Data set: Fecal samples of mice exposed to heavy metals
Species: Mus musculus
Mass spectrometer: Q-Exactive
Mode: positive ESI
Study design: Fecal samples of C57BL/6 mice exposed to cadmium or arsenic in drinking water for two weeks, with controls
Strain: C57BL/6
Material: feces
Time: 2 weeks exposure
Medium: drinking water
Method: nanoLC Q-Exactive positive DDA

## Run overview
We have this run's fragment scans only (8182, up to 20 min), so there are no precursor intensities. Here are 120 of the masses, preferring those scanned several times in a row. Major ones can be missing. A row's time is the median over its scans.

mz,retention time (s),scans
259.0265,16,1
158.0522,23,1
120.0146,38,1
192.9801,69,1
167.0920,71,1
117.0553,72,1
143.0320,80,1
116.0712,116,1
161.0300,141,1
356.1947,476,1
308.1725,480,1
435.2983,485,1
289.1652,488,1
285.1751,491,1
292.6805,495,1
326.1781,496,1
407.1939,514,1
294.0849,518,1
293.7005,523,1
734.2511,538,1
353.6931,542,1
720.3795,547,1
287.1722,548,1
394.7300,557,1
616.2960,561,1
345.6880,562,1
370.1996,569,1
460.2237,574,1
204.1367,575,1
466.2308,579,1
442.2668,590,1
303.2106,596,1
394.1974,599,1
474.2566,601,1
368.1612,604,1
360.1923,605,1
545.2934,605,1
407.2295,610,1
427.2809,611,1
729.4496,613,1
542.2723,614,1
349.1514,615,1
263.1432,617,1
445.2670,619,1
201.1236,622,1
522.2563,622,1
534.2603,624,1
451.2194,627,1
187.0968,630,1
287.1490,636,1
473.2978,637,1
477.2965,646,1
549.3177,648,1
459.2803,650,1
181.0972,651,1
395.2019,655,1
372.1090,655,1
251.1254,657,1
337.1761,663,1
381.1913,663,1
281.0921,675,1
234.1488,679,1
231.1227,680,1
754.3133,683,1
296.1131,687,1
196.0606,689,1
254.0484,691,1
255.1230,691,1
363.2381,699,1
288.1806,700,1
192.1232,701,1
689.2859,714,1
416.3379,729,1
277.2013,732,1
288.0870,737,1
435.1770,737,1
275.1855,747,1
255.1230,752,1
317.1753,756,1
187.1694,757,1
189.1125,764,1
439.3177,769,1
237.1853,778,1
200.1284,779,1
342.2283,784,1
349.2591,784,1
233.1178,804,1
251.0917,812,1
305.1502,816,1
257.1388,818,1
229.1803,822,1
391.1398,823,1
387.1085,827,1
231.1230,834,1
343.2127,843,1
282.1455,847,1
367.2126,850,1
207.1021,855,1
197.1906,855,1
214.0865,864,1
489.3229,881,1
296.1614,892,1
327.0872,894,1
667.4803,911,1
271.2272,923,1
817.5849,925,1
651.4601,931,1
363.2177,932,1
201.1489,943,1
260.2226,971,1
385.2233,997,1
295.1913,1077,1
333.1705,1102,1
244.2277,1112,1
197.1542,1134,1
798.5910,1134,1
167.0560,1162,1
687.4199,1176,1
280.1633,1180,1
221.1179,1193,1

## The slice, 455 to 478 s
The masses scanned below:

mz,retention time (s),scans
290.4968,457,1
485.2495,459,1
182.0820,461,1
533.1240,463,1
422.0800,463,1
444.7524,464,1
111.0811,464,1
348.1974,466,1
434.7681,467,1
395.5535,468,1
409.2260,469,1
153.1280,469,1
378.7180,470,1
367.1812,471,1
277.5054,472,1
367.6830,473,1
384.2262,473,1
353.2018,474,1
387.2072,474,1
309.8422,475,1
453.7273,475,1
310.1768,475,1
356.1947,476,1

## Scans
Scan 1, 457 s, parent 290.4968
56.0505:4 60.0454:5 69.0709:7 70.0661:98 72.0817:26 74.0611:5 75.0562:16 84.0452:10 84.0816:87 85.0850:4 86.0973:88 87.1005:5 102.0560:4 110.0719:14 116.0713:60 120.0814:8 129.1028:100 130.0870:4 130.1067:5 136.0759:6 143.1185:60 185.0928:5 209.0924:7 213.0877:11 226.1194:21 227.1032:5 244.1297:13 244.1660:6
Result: By mass alone: 86.0973 C5H12N+, 84.0816 C5H10N+, 84.0452 C4H6NO+, 75.0562 C2H7N2O+, 72.0817 C4H10N+, 70.0661 C4H8N+, 69.0709 C5H9+, 60.0454 C2H6NO+. No formula scored well. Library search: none.

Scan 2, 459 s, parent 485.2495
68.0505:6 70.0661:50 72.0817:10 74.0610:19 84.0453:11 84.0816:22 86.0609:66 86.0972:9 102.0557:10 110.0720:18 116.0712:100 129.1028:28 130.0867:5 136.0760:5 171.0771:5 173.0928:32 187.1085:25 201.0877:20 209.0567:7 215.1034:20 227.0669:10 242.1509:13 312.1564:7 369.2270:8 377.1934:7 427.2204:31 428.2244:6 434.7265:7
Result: By mass alone: 173.0928 C7H13N2O3+, 171.0771 C7H11N2O3+, 129.1028 C6H13N2O+, 116.0712 C5H10NO2+, 110.0720 C5H8N3+, 102.0557 C4H8NO2+, 86.0972 C5H12N+, 86.0609 C4H8NO+, 84.0816 C5H10N+, 84.0453 C4H6NO+, 74.0610 C3H8NO+, 72.0817 C4H10N+, 70.0661 C4H8N+, 68.0505 C4H6N+. No formula scored well. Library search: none.

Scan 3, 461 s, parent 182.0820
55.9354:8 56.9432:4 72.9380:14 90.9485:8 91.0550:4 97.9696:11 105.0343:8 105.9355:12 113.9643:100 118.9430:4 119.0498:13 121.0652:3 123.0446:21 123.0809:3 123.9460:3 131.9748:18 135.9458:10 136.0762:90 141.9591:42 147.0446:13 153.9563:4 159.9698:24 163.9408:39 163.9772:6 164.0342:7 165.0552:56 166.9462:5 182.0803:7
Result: The ion is C9H12NO3+. Much of the strong signal is not assigned to this ion.

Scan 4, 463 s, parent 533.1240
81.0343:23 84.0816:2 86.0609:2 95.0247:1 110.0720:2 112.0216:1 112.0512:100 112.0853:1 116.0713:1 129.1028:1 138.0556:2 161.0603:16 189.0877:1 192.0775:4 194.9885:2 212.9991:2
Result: Best ion formula, uncertain: C18H26N6O9PS+. (p = 0.50).
Annotated peaks:
81.0343 C5H5O+
112.0512 C4H6N3O+
192.0775 C9H10N3O2+
Ranked candidates for C18H25N6O9PS [M+H]+:
Nc1ccn(C2CC(O)C(COP(O)(=S)OC3CC(n4ccc(N)nc4=O)OC3CO)O2)c(=O)n1: 43%
other: 57%

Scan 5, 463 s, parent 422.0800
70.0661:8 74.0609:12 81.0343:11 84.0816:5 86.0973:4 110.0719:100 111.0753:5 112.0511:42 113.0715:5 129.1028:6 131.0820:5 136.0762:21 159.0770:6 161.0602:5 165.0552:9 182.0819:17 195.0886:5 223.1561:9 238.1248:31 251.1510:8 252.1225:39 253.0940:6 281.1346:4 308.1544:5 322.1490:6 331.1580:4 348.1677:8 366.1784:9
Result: By mass alone: 159.0770 C6H11N2O3+, 129.1028 C6H13N2O+, 113.0715 C5H9N2O+, 112.0511 C4H6N3O+, 110.0719 C5H8N3+, 81.0343 C5H5O+, 74.0609 C3H8NO+, 70.0661 C4H8N+. No formula scored well. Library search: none.

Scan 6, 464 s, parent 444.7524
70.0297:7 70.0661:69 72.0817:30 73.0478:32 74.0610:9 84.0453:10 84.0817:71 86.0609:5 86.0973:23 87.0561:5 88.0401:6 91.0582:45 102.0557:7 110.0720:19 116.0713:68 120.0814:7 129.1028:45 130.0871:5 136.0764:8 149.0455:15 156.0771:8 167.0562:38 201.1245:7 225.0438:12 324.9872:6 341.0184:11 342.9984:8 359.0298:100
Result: By mass alone: 156.0771 C6H10N3O2+, 149.0455 C5H9O5+, 136.0764 C8H10NO+, 130.0871 C6H12NO2+, 129.1028 C6H13N2O+, 120.0814 C8H10N+, 116.0713 C5H10NO2+, 110.0720 C5H8N3+, 102.0557 C4H8NO2+, 88.0401 C3H6NO2+, 87.0561 C3H7N2O+, 86.0973 C5H12N+, 84.0817 C5H10N+, 84.0453 C4H6NO+, 74.0610 C3H8NO+, 72.0817 C4H10N+, 70.0661 C4H8N+, 70.0297 C3H4NO+. No formula scored well. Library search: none.

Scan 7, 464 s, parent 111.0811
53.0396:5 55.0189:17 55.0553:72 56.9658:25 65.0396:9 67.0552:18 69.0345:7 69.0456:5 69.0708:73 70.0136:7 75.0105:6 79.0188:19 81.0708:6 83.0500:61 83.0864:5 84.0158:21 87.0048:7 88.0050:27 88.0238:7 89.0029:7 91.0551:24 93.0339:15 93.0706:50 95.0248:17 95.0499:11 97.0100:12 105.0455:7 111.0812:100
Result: Likely formula C7H10O ([M+H]+, ion C7H11O+). (p = 0.78).
Annotated peaks:
53.0396 C4H5+ (loss of C3H6O)
55.0189 C3H3O+ (loss of C4H8)
55.0553 C4H7+ (loss of C3H4O)
65.0396 C5H5+ (loss of C2H6O)
67.0552 C5H7+ (loss of C2H4O)
69.0345 C4H5O+ (loss of C3H6)
69.0708 C5H9+ (loss of C2H2O)
81.0708 C6H9+ (loss of CH2O)
83.0500 C5H7O+ (loss of C2H4)
83.0864 C6H11+ (loss of CO)
93.0706 C7H9+ (loss of H2O)
95.0499 C6H7O+ (loss of CH4)
111.0812 C7H11O+ (precursor)

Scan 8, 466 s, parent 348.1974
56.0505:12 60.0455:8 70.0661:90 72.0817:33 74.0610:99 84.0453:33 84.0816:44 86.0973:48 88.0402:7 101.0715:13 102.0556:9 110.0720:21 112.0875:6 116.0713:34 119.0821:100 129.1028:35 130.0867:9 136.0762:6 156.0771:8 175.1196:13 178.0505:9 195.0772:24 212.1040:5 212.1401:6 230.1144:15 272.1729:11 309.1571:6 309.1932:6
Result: By mass alone: 156.0771 C6H10N3O2+, 129.1028 C6H13N2O+, 119.0821 C4H11N2O2+, 116.0713 C5H10NO2+, 112.0875 C5H10N3+, 110.0720 C5H8N3+, 102.0556 C4H8NO2+, 101.0715 C4H9N2O+, 88.0402 C3H6NO2+, 86.0973 C5H12N+, 84.0816 C5H10N+, 84.0453 C4H6NO+, 74.0610 C3H8NO+, 72.0817 C4H10N+, 70.0661 C4H8N+, 56.0505 C3H6N+. No formula scored well. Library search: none.

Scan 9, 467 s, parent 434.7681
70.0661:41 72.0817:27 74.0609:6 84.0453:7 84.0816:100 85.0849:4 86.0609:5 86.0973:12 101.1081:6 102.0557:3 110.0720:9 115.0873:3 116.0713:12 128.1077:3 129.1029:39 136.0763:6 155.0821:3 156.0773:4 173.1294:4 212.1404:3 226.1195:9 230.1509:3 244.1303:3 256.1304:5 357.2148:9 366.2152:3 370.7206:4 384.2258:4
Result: By mass alone: 136.0763 C8H10NO+, 129.1029 C6H13N2O+, 116.0713 C5H10NO2+, 110.0720 C5H8N3+, 101.1081 C5H13N2+, 86.0973 C5H12N+, 84.0816 C5H10N+, 84.0453 C4H6NO+, 74.0609 C3H8NO+, 72.0817 C4H10N+, 70.0661 C4H8N+. No formula scored well. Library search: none.

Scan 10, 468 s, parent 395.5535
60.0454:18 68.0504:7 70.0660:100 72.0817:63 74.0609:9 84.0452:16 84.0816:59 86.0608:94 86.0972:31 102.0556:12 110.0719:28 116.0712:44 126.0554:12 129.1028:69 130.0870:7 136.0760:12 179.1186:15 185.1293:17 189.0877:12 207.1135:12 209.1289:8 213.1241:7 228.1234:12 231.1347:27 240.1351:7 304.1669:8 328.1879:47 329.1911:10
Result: By mass alone: 130.0870 C6H12NO2+, 129.1028 C6H13N2O+, 116.0712 C5H10NO2+, 110.0719 C5H8N3+, 102.0556 C4H8NO2+, 86.0972 C5H12N+, 86.0608 C4H8NO+, 84.0816 C5H10N+, 84.0452 C4H6NO+, 74.0609 C3H8NO+, 72.0817 C4H10N+, 70.0660 C4H8N+, 68.0504 C4H6N+, 60.0454 C2H6NO+. No formula scored well. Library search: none.

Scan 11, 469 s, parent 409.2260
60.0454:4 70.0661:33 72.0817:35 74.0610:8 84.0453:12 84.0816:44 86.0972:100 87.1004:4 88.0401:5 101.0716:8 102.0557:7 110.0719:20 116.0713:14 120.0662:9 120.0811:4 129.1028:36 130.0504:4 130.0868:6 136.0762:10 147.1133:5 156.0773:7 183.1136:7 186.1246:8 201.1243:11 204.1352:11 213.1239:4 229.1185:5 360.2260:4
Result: By mass alone: 156.0773 C6H10N3O2+, 147.1133 C6H15N2O2+, 136.0762 C8H10NO+, 130.0868 C6H12NO2+, 129.1028 C6H13N2O+, 120.0662 C4H10NO3+, 116.0713 C5H10NO2+, 110.0719 C5H8N3+, 102.0557 C4H8NO2+, 101.0716 C4H9N2O+, 88.0401 C3H6NO2+, 86.0972 C5H12N+, 84.0816 C5H10N+, 84.0453 C4H6NO+, 74.0610 C3H8NO+, 72.0817 C4H10N+, 70.0661 C4H8N+. No formula scored well. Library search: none.

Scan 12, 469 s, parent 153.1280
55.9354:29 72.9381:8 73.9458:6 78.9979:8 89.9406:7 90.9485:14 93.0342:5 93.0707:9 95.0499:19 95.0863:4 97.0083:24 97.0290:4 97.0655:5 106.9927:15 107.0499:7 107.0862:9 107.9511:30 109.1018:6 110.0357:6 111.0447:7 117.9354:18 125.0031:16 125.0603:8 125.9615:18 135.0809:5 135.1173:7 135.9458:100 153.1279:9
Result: Likely formula C10H16O ([M+H]+, ion C10H17O+). Much of the strong signal is not assigned to this ion.

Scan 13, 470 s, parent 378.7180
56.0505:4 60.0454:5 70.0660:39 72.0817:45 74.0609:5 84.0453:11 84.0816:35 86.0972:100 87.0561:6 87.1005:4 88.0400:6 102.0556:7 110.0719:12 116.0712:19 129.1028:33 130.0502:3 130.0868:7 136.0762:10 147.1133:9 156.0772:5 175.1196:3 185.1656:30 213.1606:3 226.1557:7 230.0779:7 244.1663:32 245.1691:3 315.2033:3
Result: By mass alone: 147.1133 C6H15N2O2+, 130.0868 C6H12NO2+, 129.1028 C6H13N2O+, 116.0712 C5H10NO2+, 110.0719 C5H8N3+, 102.0556 C4H8NO2+, 88.0400 C3H6NO2+, 87.0561 C3H7N2O+, 86.0972 C5H12N+, 84.0816 C5H10N+, 84.0453 C4H6NO+, 74.0609 C3H8NO+, 72.0817 C4H10N+, 70.0660 C4H8N+, 60.0454 C2H6NO+. No formula scored well. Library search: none.

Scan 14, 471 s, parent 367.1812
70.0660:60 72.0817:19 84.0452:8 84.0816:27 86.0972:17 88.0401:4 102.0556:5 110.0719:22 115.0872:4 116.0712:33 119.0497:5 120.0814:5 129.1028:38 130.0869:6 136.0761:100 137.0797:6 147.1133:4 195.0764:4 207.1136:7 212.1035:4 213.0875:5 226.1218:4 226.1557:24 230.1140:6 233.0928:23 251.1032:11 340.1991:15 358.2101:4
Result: By mass alone: 130.0869 C6H12NO2+, 129.1028 C6H13N2O+, 120.0814 C8H10N+, 116.0712 C5H10NO2+, 110.0719 C5H8N3+, 102.0556 C4H8NO2+, 86.0972 C5H12N+, 84.0816 C5H10N+, 84.0452 C4H6NO+, 72.0817 C4H10N+, 70.0660 C4H8N+. Ranked ion formulas (unconfirmed): C17H27N4O3S+ 0.13. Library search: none.

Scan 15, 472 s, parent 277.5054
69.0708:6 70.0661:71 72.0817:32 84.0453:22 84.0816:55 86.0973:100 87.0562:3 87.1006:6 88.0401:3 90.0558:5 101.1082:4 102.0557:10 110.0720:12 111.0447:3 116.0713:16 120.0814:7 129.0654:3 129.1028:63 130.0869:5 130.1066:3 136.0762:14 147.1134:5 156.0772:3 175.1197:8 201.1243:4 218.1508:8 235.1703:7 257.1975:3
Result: By mass alone: 72.0817 C4H10N+, 70.0661 C4H8N+, 69.0708 C5H9+. No formula scored well. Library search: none.

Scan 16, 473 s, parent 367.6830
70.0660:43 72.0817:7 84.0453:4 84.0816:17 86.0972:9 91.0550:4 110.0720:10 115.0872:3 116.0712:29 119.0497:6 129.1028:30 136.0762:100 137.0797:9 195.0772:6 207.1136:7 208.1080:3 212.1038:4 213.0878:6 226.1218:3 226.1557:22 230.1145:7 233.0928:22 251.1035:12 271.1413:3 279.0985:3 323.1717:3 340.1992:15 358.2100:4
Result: By mass alone: 129.1028 C6H13N2O+, 116.0712 C5H10NO2+, 110.0720 C5H8N3+, 86.0972 C5H12N+, 84.0816 C5H10N+, 72.0817 C4H10N+, 70.0660 C4H8N+. No formula scored well. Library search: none.

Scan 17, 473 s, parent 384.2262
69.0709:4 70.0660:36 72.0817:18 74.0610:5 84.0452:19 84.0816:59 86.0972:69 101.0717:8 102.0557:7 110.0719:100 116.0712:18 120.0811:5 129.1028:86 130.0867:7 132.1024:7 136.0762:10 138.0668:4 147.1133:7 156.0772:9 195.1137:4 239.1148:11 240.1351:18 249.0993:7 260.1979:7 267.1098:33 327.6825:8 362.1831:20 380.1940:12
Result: By mass alone: 156.0772 C6H10N3O2+, 147.1133 C6H15N2O2+, 132.1024 C6H14NO2+, 129.1028 C6H13N2O+, 116.0712 C5H10NO2+, 110.0719 C5H8N3+, 102.0557 C4H8NO2+, 101.0717 C4H9N2O+, 86.0972 C5H12N+, 84.0816 C5H10N+, 84.0452 C4H6NO+, 72.0817 C4H10N+, 70.0660 C4H8N+. No formula scored well. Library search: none.

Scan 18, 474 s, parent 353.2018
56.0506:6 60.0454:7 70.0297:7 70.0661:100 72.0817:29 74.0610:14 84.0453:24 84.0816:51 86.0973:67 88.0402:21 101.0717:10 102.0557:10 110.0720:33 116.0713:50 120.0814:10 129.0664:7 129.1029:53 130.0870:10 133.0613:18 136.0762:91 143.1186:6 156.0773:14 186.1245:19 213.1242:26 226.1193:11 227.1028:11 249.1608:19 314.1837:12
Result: By mass alone: 156.0773 C6H10N3O2+, 143.1186 C7H15N2O+, 136.0762 C8H10NO+, 130.0870 C6H12NO2+, 129.1029 C6H13N2O+, 129.0664 C5H9N2O2+, 120.0814 C8H10N+, 116.0713 C5H10NO2+, 110.0720 C5H8N3+, 102.0557 C4H8NO2+, 101.0717 C4H9N2O+, 88.0402 C3H6NO2+, 86.0973 C5H12N+, 84.0816 C5H10N+, 84.0453 C4H6NO+, 74.0610 C3H8NO+, 72.0817 C4H10N+, 70.0661 C4H8N+, 70.0297 C3H4NO+, 60.0454 C2H6NO+. Ranked ion formulas (unconfirmed): C17H29N4O2S+ 0.10. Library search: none.

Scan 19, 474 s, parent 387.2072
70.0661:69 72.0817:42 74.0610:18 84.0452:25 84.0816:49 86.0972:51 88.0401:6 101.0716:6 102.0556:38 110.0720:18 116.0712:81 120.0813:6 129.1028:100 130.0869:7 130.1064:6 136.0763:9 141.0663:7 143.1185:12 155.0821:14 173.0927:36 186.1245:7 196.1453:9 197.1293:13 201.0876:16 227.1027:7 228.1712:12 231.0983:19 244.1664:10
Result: By mass alone: 173.0927 C7H13N2O3+, 141.0663 C6H9N2O2+, 136.0763 C8H10NO+, 130.0869 C6H12NO2+, 129.1028 C6H13N2O+, 120.0813 C8H10N+, 116.0712 C5H10NO2+, 110.0720 C5H8N3+, 102.0556 C4H8NO2+, 101.0716 C4H9N2O+, 88.0401 C3H6NO2+, 86.0972 C5H12N+, 84.0816 C5H10N+, 84.0452 C4H6NO+, 74.0610 C3H8NO+, 72.0817 C4H10N+, 70.0661 C4H8N+. Ranked ion formulas (unconfirmed): C17H31N4O4S+ 0.17. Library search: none.

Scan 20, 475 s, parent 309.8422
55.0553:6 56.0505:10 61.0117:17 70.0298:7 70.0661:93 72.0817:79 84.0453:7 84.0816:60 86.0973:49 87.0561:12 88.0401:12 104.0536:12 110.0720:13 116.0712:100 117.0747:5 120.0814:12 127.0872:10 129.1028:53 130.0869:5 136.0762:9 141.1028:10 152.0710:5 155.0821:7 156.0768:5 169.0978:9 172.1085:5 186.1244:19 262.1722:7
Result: By mass alone: 88.0401 C3H6NO2+, 87.0561 C3H7N2O+, 86.0973 C5H12N+, 84.0816 C5H10N+, 84.0453 C4H6NO+, 72.0817 C4H10N+, 70.0661 C4H8N+, 70.0298 C3H4NO+, 56.0505 C3H6N+. No formula scored well. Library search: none.

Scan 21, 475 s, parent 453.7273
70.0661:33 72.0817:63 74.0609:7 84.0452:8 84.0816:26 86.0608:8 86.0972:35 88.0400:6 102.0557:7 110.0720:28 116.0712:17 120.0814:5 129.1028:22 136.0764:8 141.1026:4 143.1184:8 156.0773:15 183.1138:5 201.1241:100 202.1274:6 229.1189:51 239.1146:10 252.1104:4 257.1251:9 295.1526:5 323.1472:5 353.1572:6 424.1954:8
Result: By mass alone: 156.0773 C6H10N3O2+, 136.0764 C8H10NO+, 129.1028 C6H13N2O+, 116.0712 C5H10NO2+, 110.0720 C5H8N3+, 102.0557 C4H8NO2+, 88.0400 C3H6NO2+, 86.0972 C5H12N+, 86.0608 C4H8NO+, 84.0816 C5H10N+, 84.0452 C4H6NO+, 74.0609 C3H8NO+, 72.0817 C4H10N+, 70.0661 C4H8N+. No formula scored well. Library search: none.

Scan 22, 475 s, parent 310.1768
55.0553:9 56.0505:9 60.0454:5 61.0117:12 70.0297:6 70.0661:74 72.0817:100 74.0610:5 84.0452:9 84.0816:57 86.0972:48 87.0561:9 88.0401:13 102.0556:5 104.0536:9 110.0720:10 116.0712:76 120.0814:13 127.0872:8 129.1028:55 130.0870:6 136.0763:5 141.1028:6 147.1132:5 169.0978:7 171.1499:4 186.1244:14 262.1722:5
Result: Best ion formula, uncertain: C15H24N3O4+. This spectrum alone may not be enough to confirm it. (p = 0.60).
Annotated peaks:
55.0553 C4H7+
56.0505 C3H6N+
60.0454 C2H6NO+
70.0297 C3H4NO+
70.0661 C4H8N+
72.0817 C4H10N+
74.0610 C3H8NO+
84.0452 C4H6NO+
84.0816 C5H10N+
86.0972 C5H12N+
87.0561 C3H7N2O+
88.0401 C3H6NO2+
102.0556 C4H8NO2+
110.0720 C5H8N3+
116.0712 C5H10NO2+
120.0814 C8H10N+
127.0872 C6H11N2O+
129.1028 C6H13N2O+
130.0870 C6H12NO2+
136.0763 C8H10NO+
141.1028 C7H13N2O+
147.1132 C6H15N2O2+
169.0978 C8H13N2O2+
171.1499 C9H19N2O+
186.1244 C8H16N3O2+
Ranked candidates for C15H23N3O4 [M+H]+:
Pro-Pro-Pro, O=C(O)C1CCCN1C(=O)C1CCCN1C(=O)C1CCCN1: 35%
other: 65%

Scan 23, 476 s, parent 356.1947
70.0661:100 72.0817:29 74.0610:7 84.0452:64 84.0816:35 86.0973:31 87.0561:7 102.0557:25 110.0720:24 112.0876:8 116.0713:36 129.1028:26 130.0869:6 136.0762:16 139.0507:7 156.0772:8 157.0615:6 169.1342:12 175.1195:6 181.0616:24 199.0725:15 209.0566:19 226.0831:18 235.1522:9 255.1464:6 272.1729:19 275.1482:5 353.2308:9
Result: By mass alone: 157.0615 C6H9N2O3+, 156.0772 C6H10N3O2+, 139.0507 C6H7N2O2+, 130.0869 C6H12NO2+, 129.1028 C6H13N2O+, 116.0713 C5H10NO2+, 112.0876 C5H10N3+, 110.0720 C5H8N3+, 102.0557 C4H8NO2+, 87.0561 C3H7N2O+, 86.0973 C5H12N+, 84.0816 C5H10N+, 84.0452 C4H6NO+, 74.0610 C3H8NO+, 72.0817 C4H10N+, 70.0661 C4H8N+. No formula scored well. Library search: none.

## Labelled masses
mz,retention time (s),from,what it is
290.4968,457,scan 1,unknown
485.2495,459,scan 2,unknown
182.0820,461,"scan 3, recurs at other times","probably C9H12NO3+ (the spectrum may be mixed) (perhaps background, or a peak's tail)"
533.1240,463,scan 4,tentatively C18H26N6O9PS+
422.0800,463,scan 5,unknown
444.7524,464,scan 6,unknown
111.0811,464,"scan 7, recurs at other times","probably C7H10O [M+H]+ (perhaps background, or a peak's tail)"
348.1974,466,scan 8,unknown
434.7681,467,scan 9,unknown
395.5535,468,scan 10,unknown
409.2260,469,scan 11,unknown
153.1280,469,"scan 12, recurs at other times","probably C10H16O [M+H]+ (the spectrum may be mixed) (perhaps background, or a peak's tail)"
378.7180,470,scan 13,unknown
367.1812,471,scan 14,unknown
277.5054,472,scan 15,unknown
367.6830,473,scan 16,unknown
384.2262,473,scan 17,unknown
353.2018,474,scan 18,unknown
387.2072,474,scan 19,unknown
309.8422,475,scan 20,unknown
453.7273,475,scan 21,unknown
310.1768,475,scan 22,tentatively C15H24N3O4+
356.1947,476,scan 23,unknown